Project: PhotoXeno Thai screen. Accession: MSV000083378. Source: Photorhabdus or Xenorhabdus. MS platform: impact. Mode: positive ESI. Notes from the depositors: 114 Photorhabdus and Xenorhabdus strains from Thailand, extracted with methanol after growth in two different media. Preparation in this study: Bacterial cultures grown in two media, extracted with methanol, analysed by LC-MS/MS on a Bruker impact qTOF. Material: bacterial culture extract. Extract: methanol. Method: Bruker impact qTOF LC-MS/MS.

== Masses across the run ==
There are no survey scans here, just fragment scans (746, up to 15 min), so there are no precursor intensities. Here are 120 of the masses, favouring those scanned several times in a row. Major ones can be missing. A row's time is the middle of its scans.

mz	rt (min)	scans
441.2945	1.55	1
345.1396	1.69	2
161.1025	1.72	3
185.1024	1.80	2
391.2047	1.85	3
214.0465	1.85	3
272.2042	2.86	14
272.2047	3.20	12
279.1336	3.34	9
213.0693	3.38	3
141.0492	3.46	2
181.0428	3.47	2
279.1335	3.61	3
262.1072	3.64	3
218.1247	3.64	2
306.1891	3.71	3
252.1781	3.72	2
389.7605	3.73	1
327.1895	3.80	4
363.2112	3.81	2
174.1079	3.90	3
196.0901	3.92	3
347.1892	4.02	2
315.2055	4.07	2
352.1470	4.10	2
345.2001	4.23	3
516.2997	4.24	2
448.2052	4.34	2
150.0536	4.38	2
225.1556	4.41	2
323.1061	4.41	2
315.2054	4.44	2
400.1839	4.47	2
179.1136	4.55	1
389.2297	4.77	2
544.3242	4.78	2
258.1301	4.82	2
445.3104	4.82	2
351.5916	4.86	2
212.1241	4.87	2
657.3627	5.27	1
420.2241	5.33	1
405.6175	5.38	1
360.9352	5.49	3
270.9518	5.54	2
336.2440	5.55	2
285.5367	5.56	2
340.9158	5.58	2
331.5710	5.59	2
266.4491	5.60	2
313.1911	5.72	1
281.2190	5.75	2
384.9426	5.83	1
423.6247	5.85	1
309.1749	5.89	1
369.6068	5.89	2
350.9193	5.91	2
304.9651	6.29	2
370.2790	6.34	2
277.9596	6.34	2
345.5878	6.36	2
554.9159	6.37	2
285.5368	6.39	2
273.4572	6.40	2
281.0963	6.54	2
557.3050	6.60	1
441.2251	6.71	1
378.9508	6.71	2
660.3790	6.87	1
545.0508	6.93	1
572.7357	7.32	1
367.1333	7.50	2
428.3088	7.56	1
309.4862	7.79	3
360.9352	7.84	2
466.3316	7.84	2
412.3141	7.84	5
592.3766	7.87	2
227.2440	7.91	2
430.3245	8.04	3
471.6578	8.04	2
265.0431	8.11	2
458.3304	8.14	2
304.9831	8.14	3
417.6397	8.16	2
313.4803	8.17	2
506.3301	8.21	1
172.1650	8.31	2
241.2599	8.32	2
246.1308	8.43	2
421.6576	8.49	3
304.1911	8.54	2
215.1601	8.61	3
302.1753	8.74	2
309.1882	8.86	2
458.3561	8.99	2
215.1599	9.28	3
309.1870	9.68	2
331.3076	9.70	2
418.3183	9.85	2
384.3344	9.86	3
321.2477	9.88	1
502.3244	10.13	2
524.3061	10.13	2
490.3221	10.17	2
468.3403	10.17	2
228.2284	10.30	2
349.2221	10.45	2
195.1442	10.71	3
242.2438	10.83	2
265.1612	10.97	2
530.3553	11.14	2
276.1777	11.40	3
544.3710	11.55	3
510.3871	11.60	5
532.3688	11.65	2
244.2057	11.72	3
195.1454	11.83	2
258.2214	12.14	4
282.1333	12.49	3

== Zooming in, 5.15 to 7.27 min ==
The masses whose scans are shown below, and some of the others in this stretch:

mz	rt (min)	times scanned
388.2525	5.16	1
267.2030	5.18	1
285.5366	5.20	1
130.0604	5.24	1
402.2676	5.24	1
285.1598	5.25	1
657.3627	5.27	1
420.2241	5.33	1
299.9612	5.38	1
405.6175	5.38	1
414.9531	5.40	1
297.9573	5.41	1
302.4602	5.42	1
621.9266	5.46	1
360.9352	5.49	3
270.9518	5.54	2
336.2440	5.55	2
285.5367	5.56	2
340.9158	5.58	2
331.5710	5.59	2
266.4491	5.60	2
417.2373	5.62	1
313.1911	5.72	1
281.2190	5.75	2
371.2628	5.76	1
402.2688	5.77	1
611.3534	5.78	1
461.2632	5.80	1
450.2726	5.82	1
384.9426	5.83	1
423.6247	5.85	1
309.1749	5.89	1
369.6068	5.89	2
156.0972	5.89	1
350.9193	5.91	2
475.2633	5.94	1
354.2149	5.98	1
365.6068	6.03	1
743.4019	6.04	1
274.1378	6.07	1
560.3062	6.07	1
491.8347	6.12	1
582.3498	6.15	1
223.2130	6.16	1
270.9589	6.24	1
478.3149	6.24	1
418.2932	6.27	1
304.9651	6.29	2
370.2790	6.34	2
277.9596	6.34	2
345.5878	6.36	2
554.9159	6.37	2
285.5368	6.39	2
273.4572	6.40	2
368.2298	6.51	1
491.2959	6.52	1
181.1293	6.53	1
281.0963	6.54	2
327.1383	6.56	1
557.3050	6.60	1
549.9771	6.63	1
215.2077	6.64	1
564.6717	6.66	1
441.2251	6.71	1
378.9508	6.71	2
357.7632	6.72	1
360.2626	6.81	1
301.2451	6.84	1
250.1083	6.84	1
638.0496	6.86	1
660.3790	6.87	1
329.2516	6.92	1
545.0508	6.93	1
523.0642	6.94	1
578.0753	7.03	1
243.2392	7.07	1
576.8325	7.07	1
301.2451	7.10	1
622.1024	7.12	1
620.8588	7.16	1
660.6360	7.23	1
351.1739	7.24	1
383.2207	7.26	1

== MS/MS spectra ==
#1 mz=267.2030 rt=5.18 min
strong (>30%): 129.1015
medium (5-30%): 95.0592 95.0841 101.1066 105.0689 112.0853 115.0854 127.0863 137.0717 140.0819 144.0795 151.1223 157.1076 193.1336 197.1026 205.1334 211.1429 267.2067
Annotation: Low-mass fragments fit 115.0854 C5H11N2O+, 101.1066 C5H13N2+. Candidate ion formulas, none certain: C15H27N2O2+, score 0.15. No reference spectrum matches.

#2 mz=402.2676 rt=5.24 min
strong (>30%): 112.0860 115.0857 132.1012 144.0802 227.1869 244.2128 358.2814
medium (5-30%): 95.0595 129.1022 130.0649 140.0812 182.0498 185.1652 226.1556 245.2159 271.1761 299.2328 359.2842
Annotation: Losses from the precursor: CO2 to 358.2814. Low-mass fragments fit 115.0857 C5H11N2O+. Formula: undetermined. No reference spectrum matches.

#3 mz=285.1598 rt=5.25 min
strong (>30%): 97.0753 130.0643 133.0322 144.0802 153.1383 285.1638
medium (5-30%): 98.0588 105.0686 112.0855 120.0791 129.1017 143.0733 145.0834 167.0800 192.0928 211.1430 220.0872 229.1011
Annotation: Low-mass fragments fit 153.1383 C9H17N2+. Candidate ion formulas, none certain: C17H21N2O2+, score 0.14. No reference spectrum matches.

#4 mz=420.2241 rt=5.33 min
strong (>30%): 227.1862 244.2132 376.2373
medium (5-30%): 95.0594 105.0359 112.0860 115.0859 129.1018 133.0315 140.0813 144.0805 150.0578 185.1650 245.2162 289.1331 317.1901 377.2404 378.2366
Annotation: Losses from the precursor: CO2 to 376.2373. Low-mass fragments fit 115.0859 C5H11N2O+. Formula: undetermined. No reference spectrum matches.

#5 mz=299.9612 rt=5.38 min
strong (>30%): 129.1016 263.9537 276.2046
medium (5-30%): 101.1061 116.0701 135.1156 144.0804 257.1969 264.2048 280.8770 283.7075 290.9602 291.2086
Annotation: Formula: undetermined. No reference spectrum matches.

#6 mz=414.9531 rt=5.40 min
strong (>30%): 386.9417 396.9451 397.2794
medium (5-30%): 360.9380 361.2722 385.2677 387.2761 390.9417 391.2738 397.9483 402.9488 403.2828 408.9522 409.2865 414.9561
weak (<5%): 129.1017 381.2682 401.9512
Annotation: Best ion formula, uncertain: C17H11Cl4N2O2+. Some main peaks are unassigned, so the spectrum may be mixed.

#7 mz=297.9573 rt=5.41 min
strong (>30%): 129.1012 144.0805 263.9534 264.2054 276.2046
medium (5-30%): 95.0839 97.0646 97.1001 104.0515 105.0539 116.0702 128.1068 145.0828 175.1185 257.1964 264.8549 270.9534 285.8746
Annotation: Low-mass fragments fit 97.1001 C7H13+. Formula: undetermined. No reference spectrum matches.

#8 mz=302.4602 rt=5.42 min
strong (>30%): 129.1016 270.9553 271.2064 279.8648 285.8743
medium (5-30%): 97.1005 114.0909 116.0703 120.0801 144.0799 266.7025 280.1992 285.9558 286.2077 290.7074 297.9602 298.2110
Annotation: Low-mass fragments fit 97.1005 C7H13+. Formula: undetermined. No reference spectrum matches.

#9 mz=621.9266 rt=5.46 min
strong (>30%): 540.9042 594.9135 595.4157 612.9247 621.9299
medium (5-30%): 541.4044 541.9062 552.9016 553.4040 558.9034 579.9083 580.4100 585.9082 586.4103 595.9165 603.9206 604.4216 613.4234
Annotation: Losses from the precursor: H2O to 603.9206, HCN to 594.9135, 2 H2O to 585.9082. Formula: undetermined. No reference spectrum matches.

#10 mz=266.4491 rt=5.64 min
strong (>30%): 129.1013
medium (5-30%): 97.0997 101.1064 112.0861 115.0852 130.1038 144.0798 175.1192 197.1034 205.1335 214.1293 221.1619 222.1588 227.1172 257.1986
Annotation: Formula: undetermined. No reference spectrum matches.

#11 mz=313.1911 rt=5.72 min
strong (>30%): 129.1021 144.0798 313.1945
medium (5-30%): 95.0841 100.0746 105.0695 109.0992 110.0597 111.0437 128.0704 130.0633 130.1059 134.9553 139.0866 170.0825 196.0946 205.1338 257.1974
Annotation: Candidate ion formulas, none certain: C19H25N2O2+, score 0.21; C16H29N2O2S+, score 0.10. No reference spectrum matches.

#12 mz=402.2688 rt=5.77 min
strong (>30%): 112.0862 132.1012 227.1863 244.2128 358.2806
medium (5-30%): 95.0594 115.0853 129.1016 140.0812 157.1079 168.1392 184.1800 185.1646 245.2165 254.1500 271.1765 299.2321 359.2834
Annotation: Losses from the precursor: CO2 to 358.2806. Low-mass fragments fit 168.1392 C10H18NO+, 115.0853 C5H11N2O+. Formula: undetermined. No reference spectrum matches.

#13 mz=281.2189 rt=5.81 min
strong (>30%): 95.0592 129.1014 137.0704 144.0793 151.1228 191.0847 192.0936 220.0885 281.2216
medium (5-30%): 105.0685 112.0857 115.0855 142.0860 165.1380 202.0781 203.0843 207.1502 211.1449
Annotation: Low-mass fragments fit 151.1228 C9H15N2+, 115.0855 C5H11N2O+. Formula: undetermined. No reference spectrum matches.

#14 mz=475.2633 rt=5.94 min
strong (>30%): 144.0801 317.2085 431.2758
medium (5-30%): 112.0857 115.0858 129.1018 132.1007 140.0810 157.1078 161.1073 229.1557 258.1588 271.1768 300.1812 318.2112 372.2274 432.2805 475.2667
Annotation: Losses from the precursor: CO2 to 431.2758. Low-mass fragments fit 115.0858 C5H11N2O+. Formula: undetermined. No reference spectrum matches.

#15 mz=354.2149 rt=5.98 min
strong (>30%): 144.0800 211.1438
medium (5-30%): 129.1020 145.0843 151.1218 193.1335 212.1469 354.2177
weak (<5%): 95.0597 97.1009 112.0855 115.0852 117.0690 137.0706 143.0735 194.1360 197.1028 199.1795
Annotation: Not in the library, but it fragments like Yohimbine (COC(=O)C1C(O)CCC2CN3CCc4c([nH]c5ccccc45)C3CC21) offset by -0.9840 = +HN -O. So [M+H]+ of C21H27N3O2. The scaffold is a hypothesis.
Peaks:
- 117.0690: C9H9+
- 151.1218: C9H15N2+
- 193.1335: C11H17N2O+
- 211.1438: C11H19N2O2+
- 354.2177: C21H28N3O2+ precursor

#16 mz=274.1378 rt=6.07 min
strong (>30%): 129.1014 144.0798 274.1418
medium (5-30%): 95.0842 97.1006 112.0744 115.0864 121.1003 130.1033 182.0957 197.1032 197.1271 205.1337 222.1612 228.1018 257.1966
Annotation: Best ion formula, uncertain: C14H21NNaO3+. Another ion of the same compound would help confirm this.

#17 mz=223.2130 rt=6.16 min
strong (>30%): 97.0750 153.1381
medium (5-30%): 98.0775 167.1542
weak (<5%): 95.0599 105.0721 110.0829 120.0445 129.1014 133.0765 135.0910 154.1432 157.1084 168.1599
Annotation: C14H27N2+; most likely C14H27N2 as [M]+. No structure assigned. Class: Azoles.
Peaks:
- 97.0750: C5H9N2+
- 153.1381: C9H17N2+ (loss of C5H10)
- 167.1542: C10H19N2+ (loss of C4H8)
Ranked candidates for C14H27N2 [M]+:
- 0.44 1-butyl-2-ethyl-3-pentylimidazol-3-ium, CCCCC[n+]1ccn(CCCC)c1CC
- 0.56 other

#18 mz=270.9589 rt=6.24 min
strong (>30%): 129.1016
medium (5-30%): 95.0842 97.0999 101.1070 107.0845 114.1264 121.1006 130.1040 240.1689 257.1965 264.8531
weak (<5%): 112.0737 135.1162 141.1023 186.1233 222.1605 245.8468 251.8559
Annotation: Formula: undetermined. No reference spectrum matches.

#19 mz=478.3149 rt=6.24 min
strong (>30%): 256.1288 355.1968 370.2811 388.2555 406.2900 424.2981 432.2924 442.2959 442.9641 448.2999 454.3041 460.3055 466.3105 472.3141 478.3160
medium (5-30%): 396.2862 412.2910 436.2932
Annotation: Losses from the precursor: H2O to 460.3055, 2 H2O to 442.2959. Formula: undetermined. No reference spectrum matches.

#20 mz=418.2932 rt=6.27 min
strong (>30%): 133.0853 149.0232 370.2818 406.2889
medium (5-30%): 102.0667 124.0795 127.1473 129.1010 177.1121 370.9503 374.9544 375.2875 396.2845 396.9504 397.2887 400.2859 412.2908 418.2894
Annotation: Losses from the precursor: HNCO to 375.2875. Candidate ion formulas, none certain: C25H40NO4+, score 0.77. If C25H40NO4+: fragment formulas: 400.2859 C25H38NO3+, 375.2875 C24H39O3+, 149.0232 C8H5O3+, 127.1473 C9H19+. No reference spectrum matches.

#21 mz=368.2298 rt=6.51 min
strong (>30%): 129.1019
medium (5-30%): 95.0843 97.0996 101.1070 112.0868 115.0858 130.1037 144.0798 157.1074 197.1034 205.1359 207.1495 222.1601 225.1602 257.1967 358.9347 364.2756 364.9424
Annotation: Low-mass fragments fit 115.0858 C5H11N2O+, 101.1070 C5H13N2+, 97.0996 C7H13+. Formula: undetermined. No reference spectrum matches.

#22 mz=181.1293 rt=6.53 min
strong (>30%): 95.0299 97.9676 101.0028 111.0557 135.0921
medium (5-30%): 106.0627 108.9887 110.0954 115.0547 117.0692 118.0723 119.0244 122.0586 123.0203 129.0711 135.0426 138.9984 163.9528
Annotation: Formula: undetermined. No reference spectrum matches.

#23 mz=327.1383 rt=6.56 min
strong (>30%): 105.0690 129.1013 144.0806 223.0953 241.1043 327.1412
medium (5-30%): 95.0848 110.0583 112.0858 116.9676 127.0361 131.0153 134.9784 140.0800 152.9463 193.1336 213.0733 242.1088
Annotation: Formula: undetermined. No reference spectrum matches.

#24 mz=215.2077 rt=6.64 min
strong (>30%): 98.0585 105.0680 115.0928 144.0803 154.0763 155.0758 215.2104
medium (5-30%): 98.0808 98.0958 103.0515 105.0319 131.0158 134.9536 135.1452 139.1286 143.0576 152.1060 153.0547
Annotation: Formula: undetermined. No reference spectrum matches.

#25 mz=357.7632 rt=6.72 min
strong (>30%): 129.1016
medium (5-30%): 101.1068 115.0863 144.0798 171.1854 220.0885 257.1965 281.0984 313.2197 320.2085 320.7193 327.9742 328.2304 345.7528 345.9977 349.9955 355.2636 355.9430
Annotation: Low-mass fragments fit 115.0863 C5H11N2O+, 101.1068 C5H13N2+. Formula: undetermined. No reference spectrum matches.

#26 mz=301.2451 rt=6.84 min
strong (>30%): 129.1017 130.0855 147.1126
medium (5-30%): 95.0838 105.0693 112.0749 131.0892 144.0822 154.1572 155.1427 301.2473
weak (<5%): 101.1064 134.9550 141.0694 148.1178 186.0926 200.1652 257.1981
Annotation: Composition C16H33N2O3+; not identified further. Class: Carboxylic acids and derivatives.
Peaks:
- 95.0838: C7H11+
- 105.0693: C8H9+
- 112.0749: C6H10NO+
- 130.0855: C6H12NO2+
- 147.1126: C6H15N2O2+
- 154.1572: C10H20N+
- 155.1427: C10H19O+
- 200.1652: C11H22NO2+
- 301.2473: C16H33N2O3+ precursor

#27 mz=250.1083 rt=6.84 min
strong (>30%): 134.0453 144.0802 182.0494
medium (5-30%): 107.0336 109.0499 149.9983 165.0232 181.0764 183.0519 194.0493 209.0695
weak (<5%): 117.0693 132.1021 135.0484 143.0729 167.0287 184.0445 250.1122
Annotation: C11H16N5S+; most likely C11H15N5S as [M+H]+. No structure assigned. Class: Imidazopyrimidines.
Peaks:
- 107.0336: C4H3N4+
- 109.0499: C4H5N4+
- 134.0453: C5H4N5+
- 165.0232: C6H5N4S+ (loss of C5H11N)
- 181.0764: C9H13N2S+ (loss of C2H3N3)
- 182.0494: C6H8N5S+ (loss of C5H8)
- 194.0493: C7H8N5S+ (loss of C4H8)
- 250.1122: C11H16N5S+ precursor
Ranked candidates for C11H15N5S [M+H]+:
- 0.34 N-(3-methylbut-2-enyl)-2-methylsulfanyl-7H-purin-6-amine, CSc1nc(NCC=C(C)C)c2[nH]cnc2n1
- 0.66 other

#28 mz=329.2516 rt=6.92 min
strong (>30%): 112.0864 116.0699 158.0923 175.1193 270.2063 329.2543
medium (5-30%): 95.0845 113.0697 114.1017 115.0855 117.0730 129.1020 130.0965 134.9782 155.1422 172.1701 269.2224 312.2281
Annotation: [M+H]+, C16H32N4O3, CCCCCCCCCC(=O)NC(CCCN=C(N)N)C(=O)O, C10:0 N-Acyl Arginine [level 2].
Peaks:
- 95.0845: C7H11+
- 112.0864: C5H10N3+
- 113.0697: C5H9N2O+
- 114.1017: C5H12N3+
- 115.0855: C5H11N2O+
- 116.0699: C5H10NO2+
- 130.0965: C5H12N3O+
- 155.1422: C10H19O+
- 158.0923: C6H12N3O2+
- 172.1701: C10H22NO+
- 269.2224: C15H29N2O2+ (loss of CH4N2O)
- 270.2063: C15H28NO3+ (loss of CH5N3)
- 312.2281: C16H30N3O3+ (loss of NH3)
- 329.2543: C16H33N4O3+ precursor

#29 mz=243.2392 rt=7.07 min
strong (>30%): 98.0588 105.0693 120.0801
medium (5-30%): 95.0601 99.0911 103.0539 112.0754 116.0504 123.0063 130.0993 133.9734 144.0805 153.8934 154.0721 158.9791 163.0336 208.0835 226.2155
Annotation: Candidate ion formulas, none certain: C14H31N2O+, score 0.42. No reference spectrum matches.

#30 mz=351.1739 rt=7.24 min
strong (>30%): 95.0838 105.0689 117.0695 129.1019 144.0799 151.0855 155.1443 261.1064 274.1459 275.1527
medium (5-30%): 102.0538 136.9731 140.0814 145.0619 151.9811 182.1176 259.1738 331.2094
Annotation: Low-mass fragments fit 102.0538 C4H8NO2+. Candidate ion formulas, none certain: C15H31N2O3S2+, score 0.13. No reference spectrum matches.

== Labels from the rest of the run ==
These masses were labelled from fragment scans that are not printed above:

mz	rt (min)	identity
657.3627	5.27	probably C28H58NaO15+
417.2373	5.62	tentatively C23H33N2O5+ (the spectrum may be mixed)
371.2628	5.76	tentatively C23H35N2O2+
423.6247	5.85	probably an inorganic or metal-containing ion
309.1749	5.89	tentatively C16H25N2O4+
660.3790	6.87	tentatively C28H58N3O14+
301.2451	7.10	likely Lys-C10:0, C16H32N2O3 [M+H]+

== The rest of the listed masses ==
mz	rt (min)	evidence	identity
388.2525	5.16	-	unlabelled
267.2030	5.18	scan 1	unlabelled
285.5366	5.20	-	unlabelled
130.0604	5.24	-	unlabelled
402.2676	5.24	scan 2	unlabelled
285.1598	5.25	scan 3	unlabelled
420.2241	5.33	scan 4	unlabelled
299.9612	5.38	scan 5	unlabelled
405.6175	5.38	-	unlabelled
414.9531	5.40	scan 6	tentatively C17H11Cl4N2O2+ (the spectrum may be mixed)
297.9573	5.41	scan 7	unlabelled
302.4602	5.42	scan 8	unlabelled
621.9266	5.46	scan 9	unlabelled
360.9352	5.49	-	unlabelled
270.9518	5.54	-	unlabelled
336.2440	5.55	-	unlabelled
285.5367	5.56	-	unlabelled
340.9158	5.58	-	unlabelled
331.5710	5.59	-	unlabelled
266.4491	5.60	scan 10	unlabelled
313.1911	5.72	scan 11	unlabelled
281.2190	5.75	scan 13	unlabelled
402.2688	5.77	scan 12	unlabelled
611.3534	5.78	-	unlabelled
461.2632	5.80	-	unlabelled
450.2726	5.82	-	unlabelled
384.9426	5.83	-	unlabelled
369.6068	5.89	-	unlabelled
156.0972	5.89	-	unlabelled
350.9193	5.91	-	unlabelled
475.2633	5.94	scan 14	unlabelled
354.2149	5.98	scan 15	probably C21H27N3O2 [M+H]+
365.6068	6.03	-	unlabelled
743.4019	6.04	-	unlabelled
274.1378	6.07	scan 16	tentatively C14H21NNaO3+
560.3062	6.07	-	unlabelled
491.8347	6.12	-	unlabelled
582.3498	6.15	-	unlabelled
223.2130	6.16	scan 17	probably C14H27N2 [M]+
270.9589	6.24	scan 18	unlabelled
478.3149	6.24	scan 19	unlabelled
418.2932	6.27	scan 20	unlabelled
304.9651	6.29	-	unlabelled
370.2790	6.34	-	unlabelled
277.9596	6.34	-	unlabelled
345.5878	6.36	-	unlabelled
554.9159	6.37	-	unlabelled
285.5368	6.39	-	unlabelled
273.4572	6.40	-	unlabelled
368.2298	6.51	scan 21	unlabelled
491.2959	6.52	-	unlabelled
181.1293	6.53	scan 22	unlabelled
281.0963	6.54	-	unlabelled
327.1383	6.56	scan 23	unlabelled
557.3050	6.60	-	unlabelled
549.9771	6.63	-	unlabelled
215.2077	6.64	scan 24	unlabelled
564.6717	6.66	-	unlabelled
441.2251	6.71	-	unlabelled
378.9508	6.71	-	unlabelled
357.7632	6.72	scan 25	unlabelled
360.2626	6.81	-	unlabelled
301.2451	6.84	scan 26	C16H33N2O3+
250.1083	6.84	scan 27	probably C11H15N5S [M+H]+
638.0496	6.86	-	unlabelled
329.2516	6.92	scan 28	putatively C10:0 N-Acyl Arginine, C16H32N4O3 [M+H]+
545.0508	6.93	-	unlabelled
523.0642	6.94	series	likely an ethoxylated polymer, in a series with steps of C2H4O
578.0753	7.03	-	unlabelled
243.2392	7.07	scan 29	unlabelled
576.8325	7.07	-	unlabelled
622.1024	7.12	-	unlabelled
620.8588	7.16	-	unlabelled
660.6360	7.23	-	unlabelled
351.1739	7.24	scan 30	unlabelled
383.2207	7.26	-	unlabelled